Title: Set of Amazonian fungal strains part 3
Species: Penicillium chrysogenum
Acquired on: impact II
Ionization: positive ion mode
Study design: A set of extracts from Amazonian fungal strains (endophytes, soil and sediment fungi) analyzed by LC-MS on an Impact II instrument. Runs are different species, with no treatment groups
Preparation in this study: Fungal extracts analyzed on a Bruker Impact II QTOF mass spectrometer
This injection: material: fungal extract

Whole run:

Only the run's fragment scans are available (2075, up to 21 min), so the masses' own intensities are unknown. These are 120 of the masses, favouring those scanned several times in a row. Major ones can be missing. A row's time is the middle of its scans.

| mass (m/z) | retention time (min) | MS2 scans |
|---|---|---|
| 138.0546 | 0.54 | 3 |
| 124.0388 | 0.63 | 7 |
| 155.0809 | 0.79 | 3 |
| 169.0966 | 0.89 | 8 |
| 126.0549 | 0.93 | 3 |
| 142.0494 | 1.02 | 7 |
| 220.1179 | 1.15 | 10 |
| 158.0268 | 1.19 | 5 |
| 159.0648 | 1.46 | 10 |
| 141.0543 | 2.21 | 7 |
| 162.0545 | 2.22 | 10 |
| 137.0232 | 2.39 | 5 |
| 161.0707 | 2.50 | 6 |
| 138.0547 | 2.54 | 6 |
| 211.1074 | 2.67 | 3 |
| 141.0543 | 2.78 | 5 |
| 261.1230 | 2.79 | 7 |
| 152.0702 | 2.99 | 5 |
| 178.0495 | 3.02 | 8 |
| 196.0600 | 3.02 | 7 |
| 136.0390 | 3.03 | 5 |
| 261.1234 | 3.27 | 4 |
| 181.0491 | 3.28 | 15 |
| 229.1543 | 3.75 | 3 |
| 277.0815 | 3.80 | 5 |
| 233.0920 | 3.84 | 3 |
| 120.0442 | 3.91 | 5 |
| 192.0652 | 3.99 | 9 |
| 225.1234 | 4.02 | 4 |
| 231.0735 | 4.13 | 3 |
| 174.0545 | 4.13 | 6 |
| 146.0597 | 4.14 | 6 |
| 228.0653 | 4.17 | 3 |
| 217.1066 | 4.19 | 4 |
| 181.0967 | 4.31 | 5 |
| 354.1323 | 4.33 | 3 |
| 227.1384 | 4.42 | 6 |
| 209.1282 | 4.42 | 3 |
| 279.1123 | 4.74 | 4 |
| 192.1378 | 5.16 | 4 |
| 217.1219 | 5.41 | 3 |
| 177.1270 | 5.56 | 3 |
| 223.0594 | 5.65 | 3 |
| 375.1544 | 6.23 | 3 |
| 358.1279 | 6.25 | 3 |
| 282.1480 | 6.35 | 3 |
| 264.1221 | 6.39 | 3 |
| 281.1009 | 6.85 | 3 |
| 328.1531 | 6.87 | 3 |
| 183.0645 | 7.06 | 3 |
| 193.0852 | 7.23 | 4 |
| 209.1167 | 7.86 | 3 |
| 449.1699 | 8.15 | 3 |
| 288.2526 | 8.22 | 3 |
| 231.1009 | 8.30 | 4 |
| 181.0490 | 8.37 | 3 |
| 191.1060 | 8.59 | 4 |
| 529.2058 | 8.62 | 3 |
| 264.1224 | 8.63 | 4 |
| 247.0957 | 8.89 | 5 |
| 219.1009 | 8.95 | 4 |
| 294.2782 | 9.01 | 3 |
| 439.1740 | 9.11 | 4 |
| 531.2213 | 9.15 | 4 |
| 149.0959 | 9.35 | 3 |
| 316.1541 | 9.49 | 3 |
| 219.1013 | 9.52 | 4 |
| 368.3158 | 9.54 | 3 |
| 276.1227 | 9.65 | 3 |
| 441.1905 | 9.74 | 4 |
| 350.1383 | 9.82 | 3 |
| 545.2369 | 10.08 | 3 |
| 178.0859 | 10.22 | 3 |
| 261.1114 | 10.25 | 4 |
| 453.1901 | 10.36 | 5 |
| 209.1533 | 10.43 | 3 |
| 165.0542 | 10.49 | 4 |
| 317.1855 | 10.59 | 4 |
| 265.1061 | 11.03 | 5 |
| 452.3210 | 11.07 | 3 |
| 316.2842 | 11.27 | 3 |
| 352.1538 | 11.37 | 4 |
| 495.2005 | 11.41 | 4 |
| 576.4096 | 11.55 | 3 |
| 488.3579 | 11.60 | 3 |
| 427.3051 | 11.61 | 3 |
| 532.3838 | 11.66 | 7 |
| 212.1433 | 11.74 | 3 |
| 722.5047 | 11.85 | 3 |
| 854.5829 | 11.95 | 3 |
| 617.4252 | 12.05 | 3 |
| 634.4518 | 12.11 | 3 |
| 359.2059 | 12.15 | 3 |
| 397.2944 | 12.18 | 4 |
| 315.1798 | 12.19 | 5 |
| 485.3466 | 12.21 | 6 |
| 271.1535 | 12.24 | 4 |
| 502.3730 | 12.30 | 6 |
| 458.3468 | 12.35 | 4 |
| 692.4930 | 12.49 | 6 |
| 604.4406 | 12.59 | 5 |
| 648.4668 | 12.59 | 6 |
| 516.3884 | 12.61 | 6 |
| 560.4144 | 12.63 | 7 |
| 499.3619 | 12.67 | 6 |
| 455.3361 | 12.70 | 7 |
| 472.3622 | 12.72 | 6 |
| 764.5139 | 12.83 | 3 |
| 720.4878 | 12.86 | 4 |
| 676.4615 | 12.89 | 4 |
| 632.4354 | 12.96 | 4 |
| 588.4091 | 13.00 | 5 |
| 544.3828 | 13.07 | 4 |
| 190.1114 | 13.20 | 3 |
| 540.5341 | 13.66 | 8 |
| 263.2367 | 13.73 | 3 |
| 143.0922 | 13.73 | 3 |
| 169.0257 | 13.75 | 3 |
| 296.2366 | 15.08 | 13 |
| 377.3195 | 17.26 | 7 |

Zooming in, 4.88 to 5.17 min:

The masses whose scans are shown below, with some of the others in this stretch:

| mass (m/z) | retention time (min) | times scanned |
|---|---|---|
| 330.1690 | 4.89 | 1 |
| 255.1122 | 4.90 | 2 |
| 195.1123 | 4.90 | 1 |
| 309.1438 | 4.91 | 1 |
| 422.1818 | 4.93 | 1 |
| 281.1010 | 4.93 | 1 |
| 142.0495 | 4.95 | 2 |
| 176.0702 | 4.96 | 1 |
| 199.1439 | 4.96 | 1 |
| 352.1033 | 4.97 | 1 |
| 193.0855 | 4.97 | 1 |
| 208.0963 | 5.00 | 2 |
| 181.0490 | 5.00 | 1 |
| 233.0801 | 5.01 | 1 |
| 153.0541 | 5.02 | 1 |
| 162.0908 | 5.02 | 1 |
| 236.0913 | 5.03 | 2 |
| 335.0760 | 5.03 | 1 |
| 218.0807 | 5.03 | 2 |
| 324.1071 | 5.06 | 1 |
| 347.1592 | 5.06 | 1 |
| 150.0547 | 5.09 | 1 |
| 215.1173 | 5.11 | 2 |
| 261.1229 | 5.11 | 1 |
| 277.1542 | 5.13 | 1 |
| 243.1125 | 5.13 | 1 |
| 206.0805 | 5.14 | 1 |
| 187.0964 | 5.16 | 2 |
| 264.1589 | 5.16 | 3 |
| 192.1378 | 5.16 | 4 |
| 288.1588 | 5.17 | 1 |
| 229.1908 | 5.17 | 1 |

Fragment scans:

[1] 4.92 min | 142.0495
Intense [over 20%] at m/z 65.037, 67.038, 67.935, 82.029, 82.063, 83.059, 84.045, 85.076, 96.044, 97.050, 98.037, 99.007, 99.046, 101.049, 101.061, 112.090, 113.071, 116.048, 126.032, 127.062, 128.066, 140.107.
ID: C6H8NO3+; most likely C6H7NO3 as [M+H]+. No structure assigned. Much of the strong signal is not assigned to this ion.

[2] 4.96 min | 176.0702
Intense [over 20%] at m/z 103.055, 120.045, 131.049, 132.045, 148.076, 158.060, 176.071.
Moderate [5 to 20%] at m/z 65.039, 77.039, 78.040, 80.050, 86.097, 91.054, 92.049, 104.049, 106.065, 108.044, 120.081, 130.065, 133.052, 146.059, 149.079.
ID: Ion formula C10H10NO2+; adduct and structure open.
Peak assignments: 176.071 C10H10NO2+ (precursor) | 158.060 C10H8NO+ (H2O lost) | 148.076 C9H10NO+ (CO lost) | 132.045 C8H6NO+ (C2H4O lost) | 131.049 C9H7O+ (CH3NO lost) | 130.065 C9H8N+ (CH2O2 lost) | 120.081 C8H10N+ (C2O2 lost) | 120.045 C7H6NO+ (C3H4O lost) | 108.044 C6H6NO+ (C4H4O lost) | 106.065 C7H8N+ (C3H2O2 lost) | 104.049 C7H6N+ (C3H4O2 lost) | 103.055 C8H7+ (C2H3NO2 lost) | 92.049 C6H6N+ (C4H4O2 lost) | 91.054 C7H7+ (C3H3NO2 lost) | 80.050 C5H6N+ (C5H4O2 lost) | 77.039 C6H5+ (C4H5NO2 lost) | 65.039 C5H5+ (C5H5NO2 lost)

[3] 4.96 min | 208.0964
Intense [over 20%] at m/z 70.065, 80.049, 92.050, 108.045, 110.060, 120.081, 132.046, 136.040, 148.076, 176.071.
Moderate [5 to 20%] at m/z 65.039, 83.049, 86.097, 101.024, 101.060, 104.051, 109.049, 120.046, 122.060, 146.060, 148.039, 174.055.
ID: Ion formula C11H14NO3+; adduct and structure open.
Peak assignments: 176.071 C10H10NO2+ (CH4O lost) | 174.055 C10H8NO2+ | 148.076 C9H10NO+ (C2H4O2 lost) | 148.039 C8H6NO2+ (C3H8O lost) | 146.060 C9H8NO+ (C2H6O2 lost) | 136.040 C7H6NO2+ (C4H8O lost) | 122.060 C7H8NO+ (C4H6O2 lost) | 120.081 C8H10N+ (C3H4O3 lost) | 110.060 C6H8NO+ (C5H6O2 lost) | 108.045 C6H6NO+ (C5H8O2 lost) | 101.060 C5H9O2+ (C6H5NO lost) | 101.024 C4H5O3+ (C7H9N lost) | 92.050 C6H6N+ (C5H8O3 lost) | 83.049 C5H7O+ (C6H7NO2 lost) | 80.049 C5H6N+ (C6H8O3 lost) | 70.065 C4H8N+ (C7H6O3 lost) | 65.039 C5H5+ (C6H9NO3 lost)

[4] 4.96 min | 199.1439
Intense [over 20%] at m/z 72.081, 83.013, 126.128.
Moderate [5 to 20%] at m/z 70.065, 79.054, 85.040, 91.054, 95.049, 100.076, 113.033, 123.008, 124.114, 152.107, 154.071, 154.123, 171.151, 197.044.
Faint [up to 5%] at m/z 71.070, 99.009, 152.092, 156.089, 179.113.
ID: C10H19N2O2+; most likely C10H18N2O2 as [M+H]+. No structure assigned.
Candidates for C10H18N2O2 [M+H]+, with the chance of each: 3,6-Diisopropylpiperazine-2,5-dione, CC(C)C1NC(=O)C(C(C)C)NC1=O (42%) | 3,6-dipropylpiperazine-2,5-dione, CCCC1NC(=O)C(CCC)NC1=O (3%) | not listed (55%)
Peak assignments: 154.123 C9H16NO+ (CH3NO lost) | 152.107 C9H14NO+ (CH5NO lost) | 126.128 C8H16N+ (C2H3NO2 lost) | 100.076 C5H10NO+ (C5H9NO lost) | 95.049 C6H7O+ (C4H12N2O lost) | 91.054 C7H7+ | 85.040 C3H5N2O+ (C7H14O lost) | 83.013 C4H3O2+ (C6H16N2 lost) | 79.054 C6H7+ (C4H12N2O2 lost) | 72.081 C4H10N+ (C6H9NO2 lost) | 70.065 C4H8N+ (C6H11NO2 lost)

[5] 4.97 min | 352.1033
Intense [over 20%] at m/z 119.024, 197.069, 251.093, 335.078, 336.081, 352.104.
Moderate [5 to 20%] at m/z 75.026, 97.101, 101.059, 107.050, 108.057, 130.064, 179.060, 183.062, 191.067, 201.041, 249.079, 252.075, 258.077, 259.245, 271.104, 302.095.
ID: Losses from the precursor: NH3 to 335.078. Fragments with one fitting formula: 107.050 C7H7O+, 97.101 C7H13+.

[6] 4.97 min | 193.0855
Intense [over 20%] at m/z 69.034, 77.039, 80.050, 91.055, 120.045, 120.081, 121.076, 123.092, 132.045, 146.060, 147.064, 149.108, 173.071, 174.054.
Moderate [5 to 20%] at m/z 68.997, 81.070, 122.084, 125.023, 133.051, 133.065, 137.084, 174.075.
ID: Losses from the precursor: C2H4O2 to 133.065, C5H8 to 125.023. Fragments with one fitting formula: 123.092 C7H11N2+, 121.076 C7H9N2+, 120.081 C8H10N+, 91.055 C7H7+, 81.070 C6H9+, 77.039 C6H5+, 69.034 C4H5O+. Commonly read as 120.081 (phenylalanine immonium), 91.055 (benzyl or tropylium), though other structures fit.

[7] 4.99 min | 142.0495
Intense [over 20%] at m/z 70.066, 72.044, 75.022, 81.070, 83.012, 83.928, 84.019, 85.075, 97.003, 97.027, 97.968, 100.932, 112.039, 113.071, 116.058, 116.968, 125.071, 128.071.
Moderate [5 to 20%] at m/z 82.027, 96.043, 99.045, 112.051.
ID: Tentative composition C6H8NO3+. Much of the strong signal is not assigned to this ion.

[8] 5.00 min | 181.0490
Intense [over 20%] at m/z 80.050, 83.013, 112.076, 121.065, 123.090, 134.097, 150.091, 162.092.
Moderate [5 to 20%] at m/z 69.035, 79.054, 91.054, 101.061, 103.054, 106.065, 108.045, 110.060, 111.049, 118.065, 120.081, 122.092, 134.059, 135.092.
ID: Fragments with one fitting formula: 121.065 C8H9O+, 118.065 C8H8N+, 108.045 C6H6NO+, 103.054 C8H7+, 91.054 C7H7+, 83.013 C4H3O2+, 79.054 C6H7+, 69.035 C4H5O+. Commonly read as 91.054 (benzyl or tropylium), though other structures fit.

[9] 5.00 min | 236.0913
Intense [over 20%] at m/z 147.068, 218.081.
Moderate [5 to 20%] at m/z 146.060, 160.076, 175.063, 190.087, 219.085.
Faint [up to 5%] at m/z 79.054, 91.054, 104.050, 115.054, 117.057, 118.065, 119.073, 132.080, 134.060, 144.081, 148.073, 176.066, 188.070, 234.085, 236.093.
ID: C12H14NO4+; most likely C12H13NO4 as [M+H]+. No structure assigned.
Candidates for C12H13NO4 [M+H]+, with the chance of each: 3-(hydroxymethyl)-5-methoxy-1,2-dimethylindole-4,7-dione, COC1=CC(=O)c2c(c(CO)c(C)n2C)C1=O (10%) | not listed (90%)
Peak assignments: 236.093 C12H14NO4+ (precursor) | 218.081 C12H12NO3+ (H2O lost) | 190.087 C11H12NO2+ (CH2O2 lost) | 160.076 C10H10NO+ (C2H4O3 lost) | 147.068 C9H9NO+• | 146.060 C9H8NO+ (C3H6O3 lost) | 118.065 C8H8N+ (C4H6O4 lost)

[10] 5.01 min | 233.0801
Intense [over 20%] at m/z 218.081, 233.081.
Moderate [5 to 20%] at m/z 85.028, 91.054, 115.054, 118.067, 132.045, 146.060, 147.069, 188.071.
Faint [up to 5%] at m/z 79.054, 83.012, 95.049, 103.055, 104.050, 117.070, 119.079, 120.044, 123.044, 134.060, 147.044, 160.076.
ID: Tentative composition C13H13O4+. The call may need more than this one scan.

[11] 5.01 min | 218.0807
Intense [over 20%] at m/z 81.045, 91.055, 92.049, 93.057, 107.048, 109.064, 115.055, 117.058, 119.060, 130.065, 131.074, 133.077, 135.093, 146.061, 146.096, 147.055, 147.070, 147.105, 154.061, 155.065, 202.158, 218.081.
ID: Tentative composition C12H12NO3+.

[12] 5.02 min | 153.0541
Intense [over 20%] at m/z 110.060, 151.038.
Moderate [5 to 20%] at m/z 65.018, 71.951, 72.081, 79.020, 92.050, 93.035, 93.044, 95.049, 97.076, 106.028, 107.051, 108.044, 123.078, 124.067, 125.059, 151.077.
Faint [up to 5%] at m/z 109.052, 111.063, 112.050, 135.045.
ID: Tentative composition C8H9O3+. Much of the strong signal is not assigned to this ion.

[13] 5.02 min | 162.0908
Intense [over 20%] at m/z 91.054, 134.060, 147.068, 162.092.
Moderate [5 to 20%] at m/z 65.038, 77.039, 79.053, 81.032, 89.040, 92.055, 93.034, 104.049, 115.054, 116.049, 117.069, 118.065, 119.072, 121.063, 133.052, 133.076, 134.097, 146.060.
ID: C10H12NO+; most likely C10H11NO as [M+H]+. No structure assigned.
Peak assignments: 162.092 C10H12NO+ (precursor) | 147.068 C9H9NO+• | 146.060 C9H8NO+ (CH4 lost) | 134.097 C9H12N+ (CO lost) | 134.060 C8H8NO+ (C2H4 lost) | 118.065 C8H8N+ (C2H4O lost) | 117.069 C9H9+ (CH3NO lost) | 116.049 C8H6N+ (C2H6O lost) | 115.054 C9H7+ (CH5NO lost) | 104.049 C7H6N+ (C3H6O lost) | 93.034 C6H5O+ (C4H7N lost) | 91.054 C7H7+ (C3H5NO lost) | 77.039 C6H5+ (C4H7NO lost) | 65.038 C5H5+ (C5H7NO lost)

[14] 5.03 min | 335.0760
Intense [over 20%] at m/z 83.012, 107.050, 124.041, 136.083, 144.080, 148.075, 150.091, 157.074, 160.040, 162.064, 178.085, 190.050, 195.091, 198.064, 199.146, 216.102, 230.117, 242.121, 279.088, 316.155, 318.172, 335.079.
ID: Fragments with one fitting formula: 107.050 C7H7O+, 83.012 C4H3O2+.

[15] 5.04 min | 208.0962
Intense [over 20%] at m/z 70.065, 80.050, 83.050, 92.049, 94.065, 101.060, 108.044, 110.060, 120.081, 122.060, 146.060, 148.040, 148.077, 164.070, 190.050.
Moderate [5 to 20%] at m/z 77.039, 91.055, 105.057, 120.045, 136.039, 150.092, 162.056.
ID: Ion formula C11H14NO3+; adduct and structure open.
Peak assignments: 164.070 C9H10NO2+ (C2H4O lost) | 162.056 C9H8NO2+ (C2H6O lost) | 150.092 C9H12NO+ (C2H2O2 lost) | 148.040 C8H6NO2+ (C3H8O lost) | 146.060 C9H8NO+ (C2H6O2 lost) | 136.039 C7H6NO2+ (C4H8O lost) | 122.060 C7H8NO+ (C4H6O2 lost) | 120.081 C8H10N+ (C3H4O3 lost) | 120.045 C7H6NO+ (C4H8O2 lost) | 110.060 C6H8NO+ (C5H6O2 lost) | 108.044 C6H6NO+ (C5H8O2 lost) | 105.057 C7H7N+• | 101.060 C5H9O2+ (C6H5NO lost) | 94.065 C6H8N+ (C5H6O3 lost) | 92.049 C6H6N+ (C5H8O3 lost) | 91.055 C7H7+ (C4H7NO3 lost) | 83.050 C5H7O+ (C6H7NO2 lost) | 80.050 C5H6N+ (C6H8O3 lost) | 77.039 C6H5+ (C5H9NO3 lost) | 70.065 C4H8N+ (C7H6O3 lost)

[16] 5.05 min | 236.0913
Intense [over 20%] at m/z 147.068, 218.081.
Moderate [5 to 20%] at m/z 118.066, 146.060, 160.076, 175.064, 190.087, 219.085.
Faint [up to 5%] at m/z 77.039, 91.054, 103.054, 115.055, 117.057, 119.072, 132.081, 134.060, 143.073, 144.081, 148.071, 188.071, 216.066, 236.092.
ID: C12H14NO4+; most likely C12H13NO4 as [M+H]+. No structure assigned.
Candidates for C12H13NO4 [M+H]+, with the chance of each: 3-(hydroxymethyl)-5-methoxy-1,2-dimethylindole-4,7-dione, COC1=CC(=O)c2c(c(CO)c(C)n2C)C1=O (10%) | not listed (90%)
Peak assignments: 236.092 C12H14NO4+ (precursor) | 218.081 C12H12NO3+ (H2O lost) | 190.087 C11H12NO2+ (CH2O2 lost) | 188.071 C11H10NO2+ (CH4O2 lost) | 160.076 C10H10NO+ (C2H4O3 lost) | 147.068 C9H9NO+• | 146.060 C9H8NO+ (C3H6O3 lost) | 118.066 C8H8N+ (C4H6O4 lost)

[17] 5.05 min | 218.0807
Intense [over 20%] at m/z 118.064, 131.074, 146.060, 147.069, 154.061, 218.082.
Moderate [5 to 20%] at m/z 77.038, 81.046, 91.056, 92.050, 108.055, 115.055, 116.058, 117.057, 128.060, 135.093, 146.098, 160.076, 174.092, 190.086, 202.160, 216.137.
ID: Ion formula C12H12NO3+; adduct and structure open.

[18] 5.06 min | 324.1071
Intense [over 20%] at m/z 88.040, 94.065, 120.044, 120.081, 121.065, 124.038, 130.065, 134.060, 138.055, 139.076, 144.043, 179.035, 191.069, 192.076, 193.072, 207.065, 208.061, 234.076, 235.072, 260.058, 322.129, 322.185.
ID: Tentative composition C15H18NO7+.
Peak assignments: 234.076 C12H12NO4+ (C3H6O3 lost) | 208.061 C10H10NO4+ (C5H8O3 lost) | 207.065 C11H11O4+ (C4H7NO3 lost) | 193.072 C7H13O6+ (C8H5NO lost) | 179.035 C9H7O4+ (C6H11NO3 lost) | 139.076 C8H11O2+ (C7H7NO5 lost) | 138.055 C7H8NO2+ (C8H10O5 lost) | 134.060 C8H8NO+ (C7H10O6 lost) | 130.065 C9H8N+ (C6H10O7 lost) | 121.065 C8H9O+ | 120.081 C8H10N+ | 120.044 C7H6NO+ | 94.065 C6H8N+ | 88.040 C3H6NO2+

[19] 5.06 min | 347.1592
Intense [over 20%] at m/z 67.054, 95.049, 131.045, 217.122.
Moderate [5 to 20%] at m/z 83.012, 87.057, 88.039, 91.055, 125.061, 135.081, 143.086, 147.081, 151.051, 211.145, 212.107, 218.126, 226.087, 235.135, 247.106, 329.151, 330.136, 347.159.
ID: Tentative composition C18H23N2O5+.
Peak assignments: 347.159 C18H23N2O5+ (precursor) | 330.136 C18H20NO5+ (NH3 lost) | 329.151 C18H21N2O4+ (H2O lost) | 226.087 C14H12NO2+ (C4H11NO3 lost) | 217.122 C14H17O2+ (C4H6N2O3 lost) | 212.107 C14H14NO+ (C4H9NO4 lost) | 211.145 C11H19N2O2+ (C7H4O3 lost) | 151.051 C7H7N2O2+ (C11H16O3 lost) | 147.081 C10H11O+ | 143.086 C11H11+ | 135.081 C9H11O+ | 131.045 C4H7N2O3+ | 125.061 C7H9O2+ | 95.049 C6H7O+ | 91.055 C7H7+ | 88.039 C3H6NO2+ | 83.012 C4H3O2+ | 67.054 C5H7+

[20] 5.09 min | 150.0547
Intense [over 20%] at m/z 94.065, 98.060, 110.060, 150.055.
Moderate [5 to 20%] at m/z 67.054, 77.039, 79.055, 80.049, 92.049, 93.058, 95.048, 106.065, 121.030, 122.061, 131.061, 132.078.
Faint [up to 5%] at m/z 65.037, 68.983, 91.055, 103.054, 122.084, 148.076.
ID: Ion formula C8H8NO2+; adduct and structure open.
Candidates for C8H9NO3 [M+H-H2O]+, with the chance of each: 2-Amino-3-methoxybenzoic acid, COc1cccc(C(=O)O)c1N (10%) | not listed (90%)
Peak assignments: 150.055 C8H8NO2+ (precursor) | 106.065 C7H8N+ (CO2 lost) | 94.065 C6H8N+ (C2O2 lost) | 93.058 C6H7N+• | 92.049 C6H6N+ (C2H2O2 lost) | 91.055 C7H7+ (CHNO2 lost) | 80.049 C5H6N+ (C3H2O2 lost) | 79.055 C6H7+ (C2HNO2 lost) | 77.039 C6H5+ (C2H3NO2 lost) | 67.054 C5H7+ (C3HNO2 lost)

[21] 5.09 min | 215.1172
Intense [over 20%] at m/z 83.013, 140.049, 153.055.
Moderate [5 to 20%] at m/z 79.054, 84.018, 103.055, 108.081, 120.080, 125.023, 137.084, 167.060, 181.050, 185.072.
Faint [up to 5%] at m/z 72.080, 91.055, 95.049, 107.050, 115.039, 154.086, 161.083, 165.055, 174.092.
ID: Tentative composition C13H15N2O+. Possibly formed in the source. Much of the strong signal is not assigned to this ion.

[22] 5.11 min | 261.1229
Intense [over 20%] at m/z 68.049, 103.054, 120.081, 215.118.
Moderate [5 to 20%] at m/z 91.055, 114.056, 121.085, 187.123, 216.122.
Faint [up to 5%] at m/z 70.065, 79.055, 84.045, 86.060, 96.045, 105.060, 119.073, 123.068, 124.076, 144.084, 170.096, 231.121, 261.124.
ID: C14H17N2O3+; most likely C14H16N2O3 as [M+H]+. No structure assigned.
Candidates for C14H16N2O3 [M+H]+, with the chance of each: cyclo(-L-Phe-D-6-Hyp), O=C1C(Cc2ccccc2)N=C(O)C2(O)CCCN12 (16%) | cyclo(Phe-4-Hyp), O=C1C(Cc2ccccc2)N=C(O)C2CC(O)CN12 (6%) | O=C(O)C(Cc1ccccc1)NC(=O)C1CC=CN1 (in silico) (5%) | 3S-hydroxylcyclo(S-Pro-S-Phe), O=C1NC(Cc2ccccc2)C(=O)N2C(O)CCC12 (5%) | not listed (68%)
Peak assignments: 261.124 C14H17N2O3+ (precursor) | 215.118 C13H15N2O+ (CH2O2 lost) | 187.123 C12H15N2+ (C2H2O3 lost) | 170.096 C12H12N+ (C2H5NO3 lost) | 124.076 C7H10NO+ (C7H7NO2 lost) | 120.081 C8H10N+ (C6H7NO3 lost) | 114.056 C5H8NO2+ (C9H9NO lost) | 103.054 C8H7+ (C6H10N2O3 lost) | 91.055 C7H7+ (C7H10N2O3 lost) | 68.049 C4H6N+ (C10H11NO3 lost)

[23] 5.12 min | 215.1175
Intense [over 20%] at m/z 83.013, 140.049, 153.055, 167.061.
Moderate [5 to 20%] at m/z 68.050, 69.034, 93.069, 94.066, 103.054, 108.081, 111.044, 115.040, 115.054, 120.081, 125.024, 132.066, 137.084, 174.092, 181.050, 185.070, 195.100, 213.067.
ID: Tentative composition C13H15N2O+. Possibly formed in the source. Much of the strong signal is not assigned to this ion.

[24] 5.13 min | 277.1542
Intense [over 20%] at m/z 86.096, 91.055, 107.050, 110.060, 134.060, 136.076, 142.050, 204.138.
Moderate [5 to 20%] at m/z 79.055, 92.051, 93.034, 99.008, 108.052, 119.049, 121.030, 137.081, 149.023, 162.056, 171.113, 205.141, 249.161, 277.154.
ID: Ion formula C15H21N2O3+; adduct and structure open.
Peak assignments: 277.154 C15H21N2O3+ (precursor) | 249.161 C14H21N2O2+ (CO lost) | 204.138 C13H18NO+ (C2H3NO2 lost) | 171.113 C8H15N2O2+ (C7H6O lost) | 162.056 C9H8NO2+ (C6H13NO lost) | 149.023 C8H5O3+ (C7H16N2 lost) | 142.050 C6H8NO3+ (C9H13N lost) | 136.076 C8H10NO+ (C7H11NO2 lost) | 134.060 C8H8NO+ (C7H13NO2 lost) | 119.049 C8H7O+ (C7H14N2O2 lost) | 110.060 C6H8NO+ (C9H13NO2 lost) | 107.050 C7H7O+ (C8H14N2O2 lost) | 99.008 C4H3O3+ (C11H18N2 lost) | 93.034 C6H5O+ (C9H16N2O2 lost) | 91.055 C7H7+ (C8H14N2O3 lost) | 86.096 C5H12N+ (C10H9NO3 lost) | 79.055 C6H7+ (C9H14N2O3 lost)

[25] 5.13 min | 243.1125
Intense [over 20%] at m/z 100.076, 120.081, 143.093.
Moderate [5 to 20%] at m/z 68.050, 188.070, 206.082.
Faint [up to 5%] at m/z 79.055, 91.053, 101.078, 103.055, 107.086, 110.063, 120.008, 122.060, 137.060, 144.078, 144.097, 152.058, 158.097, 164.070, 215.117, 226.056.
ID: Tentative composition C14H15N2O2+.
Peak assignments: 188.070 C11H10NO2+ (C3H5N lost) | 120.081 C8H10N+ (C6H5NO2 lost) | 103.055 C8H7+ (C6H8N2O2 lost) | 100.076 C5H10NO+ (C9H5NO lost) | 68.050 C4H6N+ (C10H9NO2 lost)

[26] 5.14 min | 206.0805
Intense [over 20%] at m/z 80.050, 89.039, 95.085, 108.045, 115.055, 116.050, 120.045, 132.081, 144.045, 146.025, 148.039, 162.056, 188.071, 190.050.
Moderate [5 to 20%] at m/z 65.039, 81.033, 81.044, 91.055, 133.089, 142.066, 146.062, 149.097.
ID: Ion formula C11H12NO3+; adduct and structure open.
Peak assignments: 190.050 C10H8NO3+ (CH4 lost) | 188.071 C11H10NO2+ (H2O lost) | 162.056 C9H8NO2+ (C2H4O lost) | 148.039 C8H6NO2+ (C3H6O lost) | 144.045 C9H6NO+ (C2H6O2 lost) | 142.066 C10H8N+ (CH2O2 + H2O lost) | 133.089 C9H11N+• | 132.081 C9H10N+ (C2H2O3 lost) | 120.045 C7H6NO+ (C4H6O2 lost) | 116.050 C8H6N+ (C3H6O3 lost) | 115.055 C9H7+ (C2H5NO3 lost) | 108.045 C6H6NO+ (C5H6O2 lost) | 91.055 C7H7+ (C4H5NO3 lost) | 89.039 C7H5+ (C4H7NO3 lost) | 81.033 C5H5O+ (C6H7NO2 lost) | 80.050 C5H6N+ (C6H6O3 lost) | 65.039 C5H5+ (C6H7NO3 lost)

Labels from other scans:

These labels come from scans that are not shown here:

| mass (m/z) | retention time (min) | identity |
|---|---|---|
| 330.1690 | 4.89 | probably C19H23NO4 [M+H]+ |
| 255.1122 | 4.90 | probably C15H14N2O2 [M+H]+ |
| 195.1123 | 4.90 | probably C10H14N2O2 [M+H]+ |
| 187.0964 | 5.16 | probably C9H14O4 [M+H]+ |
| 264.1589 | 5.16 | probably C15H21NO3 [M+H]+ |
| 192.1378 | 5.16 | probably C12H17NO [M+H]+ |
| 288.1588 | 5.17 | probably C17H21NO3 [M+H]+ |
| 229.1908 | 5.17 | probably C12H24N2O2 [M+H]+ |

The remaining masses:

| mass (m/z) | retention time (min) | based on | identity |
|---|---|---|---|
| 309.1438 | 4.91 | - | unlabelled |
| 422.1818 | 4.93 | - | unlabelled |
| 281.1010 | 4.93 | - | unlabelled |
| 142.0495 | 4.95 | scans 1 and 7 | probably C6H7NO3 [M+H]+ (the spectrum may be mixed) |
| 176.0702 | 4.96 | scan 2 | C10H10NO2+ |
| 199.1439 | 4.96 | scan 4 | probably C10H18N2O2 [M+H]+ |
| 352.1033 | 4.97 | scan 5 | unlabelled |
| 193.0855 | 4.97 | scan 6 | unlabelled |
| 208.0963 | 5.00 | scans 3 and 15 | C11H14NO3+ |
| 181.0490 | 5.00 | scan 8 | unlabelled |
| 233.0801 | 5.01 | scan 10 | tentatively C13H13O4+ |
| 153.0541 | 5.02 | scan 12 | tentatively C8H9O3+ (the spectrum may be mixed) |
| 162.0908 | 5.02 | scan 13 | probably C10H11NO [M+H]+ |
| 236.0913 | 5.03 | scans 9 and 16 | probably C12H13NO4 [M+H]+ |
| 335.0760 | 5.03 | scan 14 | unlabelled |
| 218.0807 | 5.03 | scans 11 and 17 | tentatively C12H12NO3+ |
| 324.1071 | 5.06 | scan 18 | tentatively C15H18NO7+ |
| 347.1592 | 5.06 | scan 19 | tentatively C18H23N2O5+ |
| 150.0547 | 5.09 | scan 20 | C8H8NO2+ |
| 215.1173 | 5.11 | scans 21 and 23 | tentatively C13H15N2O+ (the spectrum may be mixed) |
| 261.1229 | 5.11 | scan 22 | probably C14H16N2O3 [M+H]+ |
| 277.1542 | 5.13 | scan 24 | C15H21N2O3+ |
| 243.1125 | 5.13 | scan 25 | tentatively C14H15N2O2+ |
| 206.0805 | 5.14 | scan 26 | C11H12NO3+ |